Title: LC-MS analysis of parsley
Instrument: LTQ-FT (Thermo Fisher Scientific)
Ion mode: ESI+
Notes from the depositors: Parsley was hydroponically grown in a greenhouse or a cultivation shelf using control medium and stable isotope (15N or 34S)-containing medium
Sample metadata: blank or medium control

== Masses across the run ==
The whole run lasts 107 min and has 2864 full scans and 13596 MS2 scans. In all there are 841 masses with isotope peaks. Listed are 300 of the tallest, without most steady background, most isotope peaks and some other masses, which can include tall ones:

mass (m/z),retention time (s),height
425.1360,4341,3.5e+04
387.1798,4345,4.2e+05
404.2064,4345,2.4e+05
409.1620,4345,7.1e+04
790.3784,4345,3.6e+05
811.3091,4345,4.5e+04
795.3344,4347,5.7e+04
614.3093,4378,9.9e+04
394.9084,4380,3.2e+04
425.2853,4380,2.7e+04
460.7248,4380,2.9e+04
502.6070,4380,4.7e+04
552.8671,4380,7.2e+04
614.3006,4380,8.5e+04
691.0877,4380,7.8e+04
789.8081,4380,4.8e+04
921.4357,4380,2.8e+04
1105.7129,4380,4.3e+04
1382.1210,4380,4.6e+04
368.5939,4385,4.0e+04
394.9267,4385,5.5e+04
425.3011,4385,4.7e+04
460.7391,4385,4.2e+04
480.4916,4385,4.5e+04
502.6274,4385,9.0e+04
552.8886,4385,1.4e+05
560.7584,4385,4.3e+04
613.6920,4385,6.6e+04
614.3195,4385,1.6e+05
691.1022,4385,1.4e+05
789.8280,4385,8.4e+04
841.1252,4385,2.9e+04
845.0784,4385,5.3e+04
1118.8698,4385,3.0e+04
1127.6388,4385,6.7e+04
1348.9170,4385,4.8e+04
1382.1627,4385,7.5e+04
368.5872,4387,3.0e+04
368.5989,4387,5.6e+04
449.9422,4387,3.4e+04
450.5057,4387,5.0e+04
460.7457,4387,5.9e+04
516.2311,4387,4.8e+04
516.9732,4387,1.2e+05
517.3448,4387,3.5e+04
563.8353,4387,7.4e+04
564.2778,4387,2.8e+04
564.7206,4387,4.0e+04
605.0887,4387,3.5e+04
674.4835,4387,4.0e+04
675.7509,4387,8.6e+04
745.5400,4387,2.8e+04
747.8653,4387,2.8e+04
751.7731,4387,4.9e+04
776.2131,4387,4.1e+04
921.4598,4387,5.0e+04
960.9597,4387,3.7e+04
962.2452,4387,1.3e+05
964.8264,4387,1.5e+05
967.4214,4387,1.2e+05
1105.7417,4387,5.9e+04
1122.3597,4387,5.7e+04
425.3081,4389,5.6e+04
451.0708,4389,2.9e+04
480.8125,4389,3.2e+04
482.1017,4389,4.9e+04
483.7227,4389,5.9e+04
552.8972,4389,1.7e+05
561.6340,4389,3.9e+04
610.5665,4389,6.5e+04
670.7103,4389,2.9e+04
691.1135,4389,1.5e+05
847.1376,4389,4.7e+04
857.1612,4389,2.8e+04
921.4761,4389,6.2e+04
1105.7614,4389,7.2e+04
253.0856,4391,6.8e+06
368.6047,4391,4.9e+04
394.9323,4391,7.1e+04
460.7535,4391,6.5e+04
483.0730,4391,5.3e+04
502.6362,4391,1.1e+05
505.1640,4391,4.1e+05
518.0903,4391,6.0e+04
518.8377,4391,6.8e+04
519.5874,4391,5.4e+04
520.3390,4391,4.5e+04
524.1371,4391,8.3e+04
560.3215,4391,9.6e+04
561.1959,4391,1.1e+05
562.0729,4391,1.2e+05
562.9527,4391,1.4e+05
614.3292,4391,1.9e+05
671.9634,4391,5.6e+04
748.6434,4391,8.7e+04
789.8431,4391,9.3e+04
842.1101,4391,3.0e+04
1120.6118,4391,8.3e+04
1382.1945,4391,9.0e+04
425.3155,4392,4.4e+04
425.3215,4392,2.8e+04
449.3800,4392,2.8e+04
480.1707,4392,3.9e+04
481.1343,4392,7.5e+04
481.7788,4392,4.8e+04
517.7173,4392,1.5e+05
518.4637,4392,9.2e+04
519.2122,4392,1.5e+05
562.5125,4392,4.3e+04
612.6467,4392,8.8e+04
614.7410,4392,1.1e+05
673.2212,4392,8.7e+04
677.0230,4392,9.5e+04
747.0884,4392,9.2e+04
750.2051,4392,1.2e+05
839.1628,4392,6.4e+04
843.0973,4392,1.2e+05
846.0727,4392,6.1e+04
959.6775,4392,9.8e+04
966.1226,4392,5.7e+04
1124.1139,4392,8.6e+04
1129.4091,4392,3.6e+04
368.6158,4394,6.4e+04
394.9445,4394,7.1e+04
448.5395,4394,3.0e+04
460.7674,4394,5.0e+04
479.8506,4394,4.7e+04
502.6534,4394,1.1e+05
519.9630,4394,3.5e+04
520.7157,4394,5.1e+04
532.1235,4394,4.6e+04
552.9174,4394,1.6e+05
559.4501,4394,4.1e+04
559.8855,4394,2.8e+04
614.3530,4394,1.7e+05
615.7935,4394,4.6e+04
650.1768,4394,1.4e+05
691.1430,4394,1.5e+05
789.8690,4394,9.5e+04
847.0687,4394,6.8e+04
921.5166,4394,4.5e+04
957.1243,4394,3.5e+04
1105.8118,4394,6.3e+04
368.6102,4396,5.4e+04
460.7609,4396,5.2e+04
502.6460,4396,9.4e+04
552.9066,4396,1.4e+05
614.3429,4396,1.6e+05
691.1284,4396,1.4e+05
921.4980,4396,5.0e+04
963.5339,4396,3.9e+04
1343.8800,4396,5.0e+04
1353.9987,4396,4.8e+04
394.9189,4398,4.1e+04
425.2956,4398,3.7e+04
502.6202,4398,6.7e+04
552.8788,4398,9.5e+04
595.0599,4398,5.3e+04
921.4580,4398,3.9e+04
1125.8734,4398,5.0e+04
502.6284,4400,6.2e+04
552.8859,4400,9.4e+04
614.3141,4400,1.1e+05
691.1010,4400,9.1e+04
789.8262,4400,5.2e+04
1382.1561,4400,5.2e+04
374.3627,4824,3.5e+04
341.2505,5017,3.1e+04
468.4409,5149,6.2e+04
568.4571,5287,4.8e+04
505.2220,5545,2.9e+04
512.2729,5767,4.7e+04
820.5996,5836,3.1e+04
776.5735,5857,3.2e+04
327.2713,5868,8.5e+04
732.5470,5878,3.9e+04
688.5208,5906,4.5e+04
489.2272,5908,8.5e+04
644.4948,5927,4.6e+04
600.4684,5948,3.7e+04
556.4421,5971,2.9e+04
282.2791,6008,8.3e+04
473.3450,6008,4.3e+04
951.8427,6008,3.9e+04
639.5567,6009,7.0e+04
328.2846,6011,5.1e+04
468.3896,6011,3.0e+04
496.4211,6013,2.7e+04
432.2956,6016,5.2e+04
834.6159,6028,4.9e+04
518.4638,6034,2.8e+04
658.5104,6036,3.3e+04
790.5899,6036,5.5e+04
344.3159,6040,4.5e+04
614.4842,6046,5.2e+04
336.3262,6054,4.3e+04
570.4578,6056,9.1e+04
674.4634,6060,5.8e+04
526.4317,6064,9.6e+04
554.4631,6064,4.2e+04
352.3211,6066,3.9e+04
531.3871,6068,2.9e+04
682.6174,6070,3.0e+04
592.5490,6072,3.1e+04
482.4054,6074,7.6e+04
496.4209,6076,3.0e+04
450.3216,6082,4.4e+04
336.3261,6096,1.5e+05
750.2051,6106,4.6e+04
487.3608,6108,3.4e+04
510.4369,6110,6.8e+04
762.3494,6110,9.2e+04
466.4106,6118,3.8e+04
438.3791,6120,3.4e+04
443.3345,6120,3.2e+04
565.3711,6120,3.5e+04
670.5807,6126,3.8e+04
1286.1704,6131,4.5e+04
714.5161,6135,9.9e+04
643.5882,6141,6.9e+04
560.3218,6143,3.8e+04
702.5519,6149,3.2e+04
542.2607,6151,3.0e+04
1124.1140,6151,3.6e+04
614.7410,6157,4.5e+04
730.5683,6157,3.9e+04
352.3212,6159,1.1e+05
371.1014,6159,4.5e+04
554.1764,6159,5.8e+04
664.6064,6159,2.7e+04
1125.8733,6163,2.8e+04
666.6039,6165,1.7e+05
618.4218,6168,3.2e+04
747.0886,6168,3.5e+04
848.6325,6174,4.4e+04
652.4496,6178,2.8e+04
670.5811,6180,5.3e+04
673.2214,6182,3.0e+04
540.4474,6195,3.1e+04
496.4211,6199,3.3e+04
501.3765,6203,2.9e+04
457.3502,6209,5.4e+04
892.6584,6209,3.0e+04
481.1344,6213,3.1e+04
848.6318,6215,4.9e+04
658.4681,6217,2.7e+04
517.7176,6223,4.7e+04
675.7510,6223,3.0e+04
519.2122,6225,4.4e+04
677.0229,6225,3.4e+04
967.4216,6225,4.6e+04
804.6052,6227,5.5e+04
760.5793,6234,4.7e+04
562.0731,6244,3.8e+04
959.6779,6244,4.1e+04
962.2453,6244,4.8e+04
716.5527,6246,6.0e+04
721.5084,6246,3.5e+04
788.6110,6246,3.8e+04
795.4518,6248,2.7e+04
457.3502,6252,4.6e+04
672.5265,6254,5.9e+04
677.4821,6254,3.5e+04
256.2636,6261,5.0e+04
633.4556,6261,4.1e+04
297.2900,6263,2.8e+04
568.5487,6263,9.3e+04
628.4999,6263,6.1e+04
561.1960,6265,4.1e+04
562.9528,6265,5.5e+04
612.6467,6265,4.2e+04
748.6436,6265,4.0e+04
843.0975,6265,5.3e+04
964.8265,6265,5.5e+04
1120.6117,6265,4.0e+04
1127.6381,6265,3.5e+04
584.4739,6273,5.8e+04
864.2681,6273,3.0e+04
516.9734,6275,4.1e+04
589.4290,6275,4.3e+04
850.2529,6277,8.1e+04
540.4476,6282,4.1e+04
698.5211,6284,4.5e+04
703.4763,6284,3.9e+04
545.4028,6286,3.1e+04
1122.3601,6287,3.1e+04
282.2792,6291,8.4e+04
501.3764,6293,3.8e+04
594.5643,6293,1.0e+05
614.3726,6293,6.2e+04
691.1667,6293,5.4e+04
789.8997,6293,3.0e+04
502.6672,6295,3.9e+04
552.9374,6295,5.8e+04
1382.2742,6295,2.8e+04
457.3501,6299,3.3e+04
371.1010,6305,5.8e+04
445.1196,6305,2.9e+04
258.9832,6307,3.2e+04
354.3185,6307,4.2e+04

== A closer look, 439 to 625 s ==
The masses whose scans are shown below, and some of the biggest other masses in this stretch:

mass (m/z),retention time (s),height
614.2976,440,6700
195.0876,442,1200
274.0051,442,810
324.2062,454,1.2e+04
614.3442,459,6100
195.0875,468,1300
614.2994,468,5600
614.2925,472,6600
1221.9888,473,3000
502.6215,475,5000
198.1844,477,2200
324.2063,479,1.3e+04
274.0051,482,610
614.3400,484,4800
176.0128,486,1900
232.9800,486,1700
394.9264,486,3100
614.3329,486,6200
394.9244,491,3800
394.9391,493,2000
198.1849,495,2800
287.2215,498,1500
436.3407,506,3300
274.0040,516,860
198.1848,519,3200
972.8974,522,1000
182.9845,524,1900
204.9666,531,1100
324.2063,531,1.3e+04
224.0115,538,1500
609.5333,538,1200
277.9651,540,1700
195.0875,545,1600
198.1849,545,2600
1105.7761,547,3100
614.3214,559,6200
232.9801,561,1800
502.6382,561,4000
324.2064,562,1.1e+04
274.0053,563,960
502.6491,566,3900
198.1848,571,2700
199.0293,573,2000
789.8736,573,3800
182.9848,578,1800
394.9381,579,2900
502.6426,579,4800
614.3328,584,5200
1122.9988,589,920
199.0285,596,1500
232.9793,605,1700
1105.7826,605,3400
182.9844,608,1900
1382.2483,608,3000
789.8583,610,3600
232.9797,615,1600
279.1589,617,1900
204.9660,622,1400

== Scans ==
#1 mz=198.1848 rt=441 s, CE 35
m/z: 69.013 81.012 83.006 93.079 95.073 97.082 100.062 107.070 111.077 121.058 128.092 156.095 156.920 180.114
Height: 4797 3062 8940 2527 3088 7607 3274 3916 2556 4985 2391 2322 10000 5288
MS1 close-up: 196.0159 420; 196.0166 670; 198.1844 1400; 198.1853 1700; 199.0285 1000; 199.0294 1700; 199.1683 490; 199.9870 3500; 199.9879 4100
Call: Tentative composition C12H24NO+. Some main peaks are unassigned, so the spectrum may be mixed.

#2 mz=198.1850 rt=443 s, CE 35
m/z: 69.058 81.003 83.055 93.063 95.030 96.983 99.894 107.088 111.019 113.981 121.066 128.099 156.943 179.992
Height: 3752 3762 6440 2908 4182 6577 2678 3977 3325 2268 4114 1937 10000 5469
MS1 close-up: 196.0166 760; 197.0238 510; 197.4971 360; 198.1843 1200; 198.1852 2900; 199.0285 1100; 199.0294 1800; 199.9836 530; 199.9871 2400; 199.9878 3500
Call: Tentative composition C12H24NO+. This scan alone may not settle the call. Some main peaks are unassigned, so the spectrum may be mixed.

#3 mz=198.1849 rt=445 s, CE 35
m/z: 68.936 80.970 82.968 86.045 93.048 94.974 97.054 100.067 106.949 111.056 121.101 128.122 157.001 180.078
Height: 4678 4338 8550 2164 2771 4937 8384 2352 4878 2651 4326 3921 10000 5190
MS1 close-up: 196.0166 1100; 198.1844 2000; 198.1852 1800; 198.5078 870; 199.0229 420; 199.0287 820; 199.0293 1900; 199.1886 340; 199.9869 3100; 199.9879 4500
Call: Tentative composition C12H24NO+. This scan alone may not settle the call. Some main peaks are unassigned, so the spectrum may be mixed. The spectrum may be mixed.

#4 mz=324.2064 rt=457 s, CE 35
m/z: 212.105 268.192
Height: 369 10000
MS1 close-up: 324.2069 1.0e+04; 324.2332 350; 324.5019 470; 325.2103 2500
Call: Tentative composition C20H26N3O+. This scan alone may not settle the call. (p = 0.88).
Peak formulas, by exact mass:
268.192 = C18H24N2+•

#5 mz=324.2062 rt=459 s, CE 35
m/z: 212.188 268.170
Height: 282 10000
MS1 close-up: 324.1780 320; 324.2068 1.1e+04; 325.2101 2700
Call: Tentative composition C20H26N3O+. This scan alone may not settle the call. (p = 0.88).
Peak formulas, by exact mass:
268.170 = C18H22NO+ (C2H4N2 lost)

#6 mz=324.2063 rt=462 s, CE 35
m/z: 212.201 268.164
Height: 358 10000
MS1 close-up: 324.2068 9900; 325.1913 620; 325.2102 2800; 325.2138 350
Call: Tentative composition C20H26N3O+. This scan alone may not settle the call. Some main peaks are unassigned, so the spectrum may be mixed.

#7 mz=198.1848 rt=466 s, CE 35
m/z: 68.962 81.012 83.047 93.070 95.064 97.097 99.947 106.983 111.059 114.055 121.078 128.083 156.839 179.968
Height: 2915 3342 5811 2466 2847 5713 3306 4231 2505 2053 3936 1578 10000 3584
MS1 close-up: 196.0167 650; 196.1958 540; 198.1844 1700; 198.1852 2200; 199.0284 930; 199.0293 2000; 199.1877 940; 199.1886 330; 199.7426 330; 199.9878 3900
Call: No formula scored well. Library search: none.

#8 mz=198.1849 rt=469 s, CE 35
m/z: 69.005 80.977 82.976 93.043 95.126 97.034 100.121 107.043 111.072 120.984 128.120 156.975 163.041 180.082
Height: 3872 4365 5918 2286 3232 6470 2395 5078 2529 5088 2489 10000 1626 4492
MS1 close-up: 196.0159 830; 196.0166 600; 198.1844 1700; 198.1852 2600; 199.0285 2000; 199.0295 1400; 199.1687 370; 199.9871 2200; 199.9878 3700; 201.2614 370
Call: Tentative composition C12H24NO+. This scan alone may not settle the call. Some main peaks are unassigned, so the spectrum may be mixed.

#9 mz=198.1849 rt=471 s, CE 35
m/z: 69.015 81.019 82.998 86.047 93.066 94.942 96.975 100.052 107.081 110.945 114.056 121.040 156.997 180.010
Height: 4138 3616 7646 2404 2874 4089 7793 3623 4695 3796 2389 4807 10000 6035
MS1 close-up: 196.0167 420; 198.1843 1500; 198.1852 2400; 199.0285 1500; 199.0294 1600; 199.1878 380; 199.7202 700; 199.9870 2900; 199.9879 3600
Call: Tentative composition C12H24NO+. Some main peaks are unassigned, so the spectrum may be mixed.

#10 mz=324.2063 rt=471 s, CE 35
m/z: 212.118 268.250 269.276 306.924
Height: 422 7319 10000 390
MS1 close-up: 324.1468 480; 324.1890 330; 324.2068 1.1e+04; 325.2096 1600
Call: Tentative composition C20H26N3O+. This scan alone may not settle the call. Some main peaks are unassigned, so the spectrum may be mixed.

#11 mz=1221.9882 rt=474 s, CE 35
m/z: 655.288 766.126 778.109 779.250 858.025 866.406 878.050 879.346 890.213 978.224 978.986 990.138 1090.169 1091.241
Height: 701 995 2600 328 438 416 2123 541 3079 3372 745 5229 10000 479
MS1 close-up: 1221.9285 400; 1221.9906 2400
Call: Tentative composition C75H134N2O8P+. Some main peaks are unassigned, so the spectrum may be mixed.

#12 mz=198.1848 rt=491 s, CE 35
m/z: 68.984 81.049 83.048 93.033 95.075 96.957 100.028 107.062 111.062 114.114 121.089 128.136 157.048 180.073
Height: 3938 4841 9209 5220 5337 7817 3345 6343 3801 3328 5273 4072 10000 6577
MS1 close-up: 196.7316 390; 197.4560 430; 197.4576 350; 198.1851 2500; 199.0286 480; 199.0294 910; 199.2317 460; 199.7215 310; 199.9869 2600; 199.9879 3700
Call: Tentative composition C12H24NO+. Some main peaks are unassigned, so the spectrum may be mixed.

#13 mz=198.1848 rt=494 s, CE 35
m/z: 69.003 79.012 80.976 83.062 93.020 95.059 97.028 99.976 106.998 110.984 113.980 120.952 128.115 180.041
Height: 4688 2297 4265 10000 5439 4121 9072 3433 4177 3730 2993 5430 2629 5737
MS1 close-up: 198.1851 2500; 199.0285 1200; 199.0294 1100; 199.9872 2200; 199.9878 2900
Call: Tentative composition C12H24NO+. This scan alone may not settle the call. Some main peaks are unassigned, so the spectrum may be mixed.

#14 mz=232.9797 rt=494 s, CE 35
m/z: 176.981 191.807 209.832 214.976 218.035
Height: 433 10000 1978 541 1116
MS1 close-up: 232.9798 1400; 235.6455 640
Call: Reads as inorganic or metal-containing ion. (p = 0.65)

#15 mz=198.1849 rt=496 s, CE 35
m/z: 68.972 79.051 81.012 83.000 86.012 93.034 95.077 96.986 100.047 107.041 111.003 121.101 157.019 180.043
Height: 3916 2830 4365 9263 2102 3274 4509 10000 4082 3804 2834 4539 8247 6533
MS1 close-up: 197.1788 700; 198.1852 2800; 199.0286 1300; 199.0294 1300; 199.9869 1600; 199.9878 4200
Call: Tentative composition C12H24NO+. Some main peaks are unassigned, so the spectrum may be mixed.

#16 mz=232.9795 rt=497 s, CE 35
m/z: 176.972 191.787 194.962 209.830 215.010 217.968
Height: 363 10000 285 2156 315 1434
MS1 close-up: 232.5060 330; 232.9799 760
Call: Reads as inorganic or metal-containing ion. This scan alone may not settle the call. (p = 0.78)

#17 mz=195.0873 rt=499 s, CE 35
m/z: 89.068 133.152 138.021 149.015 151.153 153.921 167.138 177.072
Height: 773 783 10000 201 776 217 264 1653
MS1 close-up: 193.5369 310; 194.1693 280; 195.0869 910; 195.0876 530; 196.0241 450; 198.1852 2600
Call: Tentative composition C8H11N4O2+. This scan alone may not settle the call. Some main peaks are unassigned, so the spectrum may be mixed.

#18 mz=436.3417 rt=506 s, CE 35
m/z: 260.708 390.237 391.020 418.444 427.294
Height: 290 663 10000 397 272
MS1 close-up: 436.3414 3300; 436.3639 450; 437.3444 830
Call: Tentative composition C26H46NO4+. Some main peaks are unassigned, so the spectrum may be mixed.

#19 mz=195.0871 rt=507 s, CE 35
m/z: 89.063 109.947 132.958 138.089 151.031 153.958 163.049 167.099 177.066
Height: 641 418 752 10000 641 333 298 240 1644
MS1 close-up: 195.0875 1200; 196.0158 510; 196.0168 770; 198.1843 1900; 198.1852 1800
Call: Tentative composition C8H11N4O2+. This scan alone may not settle the call.

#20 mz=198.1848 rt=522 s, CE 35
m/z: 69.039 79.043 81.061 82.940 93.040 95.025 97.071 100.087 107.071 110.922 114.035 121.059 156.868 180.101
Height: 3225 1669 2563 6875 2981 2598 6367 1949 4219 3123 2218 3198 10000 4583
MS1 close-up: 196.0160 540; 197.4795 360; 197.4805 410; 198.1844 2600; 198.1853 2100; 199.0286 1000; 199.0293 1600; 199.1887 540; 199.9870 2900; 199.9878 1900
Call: Tentative composition C12H24NO+. This scan alone may not settle the call. Some main peaks are unassigned, so the spectrum may be mixed. The spectrum may be mixed.

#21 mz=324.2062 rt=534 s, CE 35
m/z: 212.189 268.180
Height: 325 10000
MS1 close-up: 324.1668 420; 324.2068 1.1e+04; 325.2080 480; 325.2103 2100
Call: Tentative composition C20H26N3O+. This scan alone may not settle the call. (p = 0.88).
Peak formulas, by exact mass:
268.180 = C17H22N3+ (C3H4O lost)

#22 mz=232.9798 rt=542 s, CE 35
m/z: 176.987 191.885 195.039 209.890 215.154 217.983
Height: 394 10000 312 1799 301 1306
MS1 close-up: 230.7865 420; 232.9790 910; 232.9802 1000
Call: Reads as inorganic or metal-containing ion. This scan alone may not settle the call. (p = 0.78)

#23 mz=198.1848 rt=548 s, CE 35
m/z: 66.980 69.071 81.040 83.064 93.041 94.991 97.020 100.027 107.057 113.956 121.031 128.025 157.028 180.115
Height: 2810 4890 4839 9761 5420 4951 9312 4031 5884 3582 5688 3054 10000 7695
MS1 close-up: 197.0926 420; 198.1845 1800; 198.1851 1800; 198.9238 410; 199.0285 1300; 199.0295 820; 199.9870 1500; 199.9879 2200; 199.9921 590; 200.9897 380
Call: Tentative composition C12H24NO+. Some main peaks are unassigned, so the spectrum may be mixed. The spectrum may be mixed.

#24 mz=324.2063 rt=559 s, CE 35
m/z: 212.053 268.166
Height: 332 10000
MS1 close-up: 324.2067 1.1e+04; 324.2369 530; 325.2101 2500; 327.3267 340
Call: Tentative composition C20H26N3O+. This scan alone may not settle the call. Some main peaks are unassigned, so the spectrum may be mixed.

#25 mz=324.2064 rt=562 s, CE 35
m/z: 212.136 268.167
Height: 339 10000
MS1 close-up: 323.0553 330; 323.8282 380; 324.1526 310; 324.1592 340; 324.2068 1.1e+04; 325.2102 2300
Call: Tentative composition C20H26N3O+. This scan alone may not settle the call.

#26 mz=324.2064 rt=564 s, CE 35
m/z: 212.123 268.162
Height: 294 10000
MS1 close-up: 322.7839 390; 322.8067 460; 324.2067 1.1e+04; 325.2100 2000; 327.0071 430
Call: Tentative composition C20H26N3O+. This scan alone may not settle the call. Some main peaks are unassigned, so the spectrum may be mixed.

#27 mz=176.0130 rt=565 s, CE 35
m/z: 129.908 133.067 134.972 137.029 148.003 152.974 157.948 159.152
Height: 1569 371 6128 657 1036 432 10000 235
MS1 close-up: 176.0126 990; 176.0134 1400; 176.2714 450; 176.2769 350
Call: Reads as inorganic or metal-containing ion. (p = 0.65) The spectrum may be mixed.

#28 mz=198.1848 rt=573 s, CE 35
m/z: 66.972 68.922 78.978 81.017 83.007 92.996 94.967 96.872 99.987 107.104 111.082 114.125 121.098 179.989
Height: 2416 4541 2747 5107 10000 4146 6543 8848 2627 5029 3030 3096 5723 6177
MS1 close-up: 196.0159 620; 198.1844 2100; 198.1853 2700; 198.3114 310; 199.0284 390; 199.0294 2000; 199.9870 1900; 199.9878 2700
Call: No formula scored well. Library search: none.

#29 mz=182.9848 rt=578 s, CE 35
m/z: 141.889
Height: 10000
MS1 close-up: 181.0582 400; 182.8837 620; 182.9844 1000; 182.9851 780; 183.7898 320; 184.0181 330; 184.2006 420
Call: Reads as inorganic or metal-containing ion. (p = 0.80) The spectrum may be mixed.

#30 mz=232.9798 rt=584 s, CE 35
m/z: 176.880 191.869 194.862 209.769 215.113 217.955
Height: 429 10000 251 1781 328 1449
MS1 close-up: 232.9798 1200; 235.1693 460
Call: Reads as inorganic or metal-containing ion. This scan alone may not settle the call. (p = 0.78)

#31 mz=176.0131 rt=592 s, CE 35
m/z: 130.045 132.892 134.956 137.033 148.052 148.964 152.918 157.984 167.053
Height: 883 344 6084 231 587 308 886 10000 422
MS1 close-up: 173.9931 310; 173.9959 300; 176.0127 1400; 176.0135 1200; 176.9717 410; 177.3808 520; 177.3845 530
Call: Reads as inorganic or metal-containing ion. (p = 0.65)

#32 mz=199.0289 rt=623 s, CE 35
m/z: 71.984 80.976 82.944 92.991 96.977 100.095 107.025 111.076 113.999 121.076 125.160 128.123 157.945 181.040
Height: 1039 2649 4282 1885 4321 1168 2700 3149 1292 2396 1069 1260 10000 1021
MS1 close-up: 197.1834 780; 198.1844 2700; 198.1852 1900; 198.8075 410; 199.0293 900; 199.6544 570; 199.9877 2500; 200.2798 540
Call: No formula scored well. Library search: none. The spectrum may be mixed.

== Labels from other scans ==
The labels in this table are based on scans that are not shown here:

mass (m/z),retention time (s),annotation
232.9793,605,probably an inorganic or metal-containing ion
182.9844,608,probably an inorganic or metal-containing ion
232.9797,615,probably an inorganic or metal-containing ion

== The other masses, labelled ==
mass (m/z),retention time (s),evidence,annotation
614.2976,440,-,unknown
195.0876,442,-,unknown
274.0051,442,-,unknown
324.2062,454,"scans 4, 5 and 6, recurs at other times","tentatively C20H26N3O+ (perhaps background, or a peak's tail)"
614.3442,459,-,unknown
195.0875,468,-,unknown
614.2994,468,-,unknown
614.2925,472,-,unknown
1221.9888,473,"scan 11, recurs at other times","tentatively C75H134N2O8P+ (the spectrum may be mixed) (perhaps background, or a peak's tail)"
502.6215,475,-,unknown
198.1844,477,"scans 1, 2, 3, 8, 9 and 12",tentatively C12H24NO+ (the spectrum may be mixed)
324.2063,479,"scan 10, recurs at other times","tentatively C20H26N3O+ (the spectrum may be mixed) (perhaps background, or a peak's tail)"
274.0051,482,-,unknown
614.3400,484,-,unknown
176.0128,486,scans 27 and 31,probably an inorganic or metal-containing ion
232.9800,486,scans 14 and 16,probably an inorganic or metal-containing ion
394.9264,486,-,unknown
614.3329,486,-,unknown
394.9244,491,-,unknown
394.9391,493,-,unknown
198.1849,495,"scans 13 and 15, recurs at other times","tentatively C12H24NO+ (the spectrum may be mixed) (perhaps background, or a peak's tail)"
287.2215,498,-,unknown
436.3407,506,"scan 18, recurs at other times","tentatively C26H46NO4+ (the spectrum may be mixed) (perhaps background, or a peak's tail)"
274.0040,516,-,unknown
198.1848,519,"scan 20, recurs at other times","tentatively C12H24NO+ (the spectrum may be mixed) (perhaps background, or a peak's tail)"
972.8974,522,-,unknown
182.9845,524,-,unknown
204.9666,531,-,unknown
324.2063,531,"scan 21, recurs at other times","tentatively C20H26N3O+ (perhaps background, or a peak's tail)"
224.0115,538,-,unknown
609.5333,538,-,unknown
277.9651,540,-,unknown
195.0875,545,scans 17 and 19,tentatively C8H11N4O2+ (the spectrum may be mixed)
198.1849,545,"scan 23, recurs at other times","tentatively C12H24NO+ (the spectrum may be mixed) (perhaps background, or a peak's tail)"
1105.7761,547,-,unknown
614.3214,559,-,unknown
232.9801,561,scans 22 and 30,probably an inorganic or metal-containing ion
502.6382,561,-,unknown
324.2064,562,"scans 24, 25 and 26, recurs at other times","tentatively C20H26N3O+ (the spectrum may be mixed) (perhaps background, or a peak's tail)"
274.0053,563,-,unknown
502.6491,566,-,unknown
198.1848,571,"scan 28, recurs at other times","unknown (perhaps background, or a peak's tail)"
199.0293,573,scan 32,unknown
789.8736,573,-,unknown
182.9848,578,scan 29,probably an inorganic or metal-containing ion
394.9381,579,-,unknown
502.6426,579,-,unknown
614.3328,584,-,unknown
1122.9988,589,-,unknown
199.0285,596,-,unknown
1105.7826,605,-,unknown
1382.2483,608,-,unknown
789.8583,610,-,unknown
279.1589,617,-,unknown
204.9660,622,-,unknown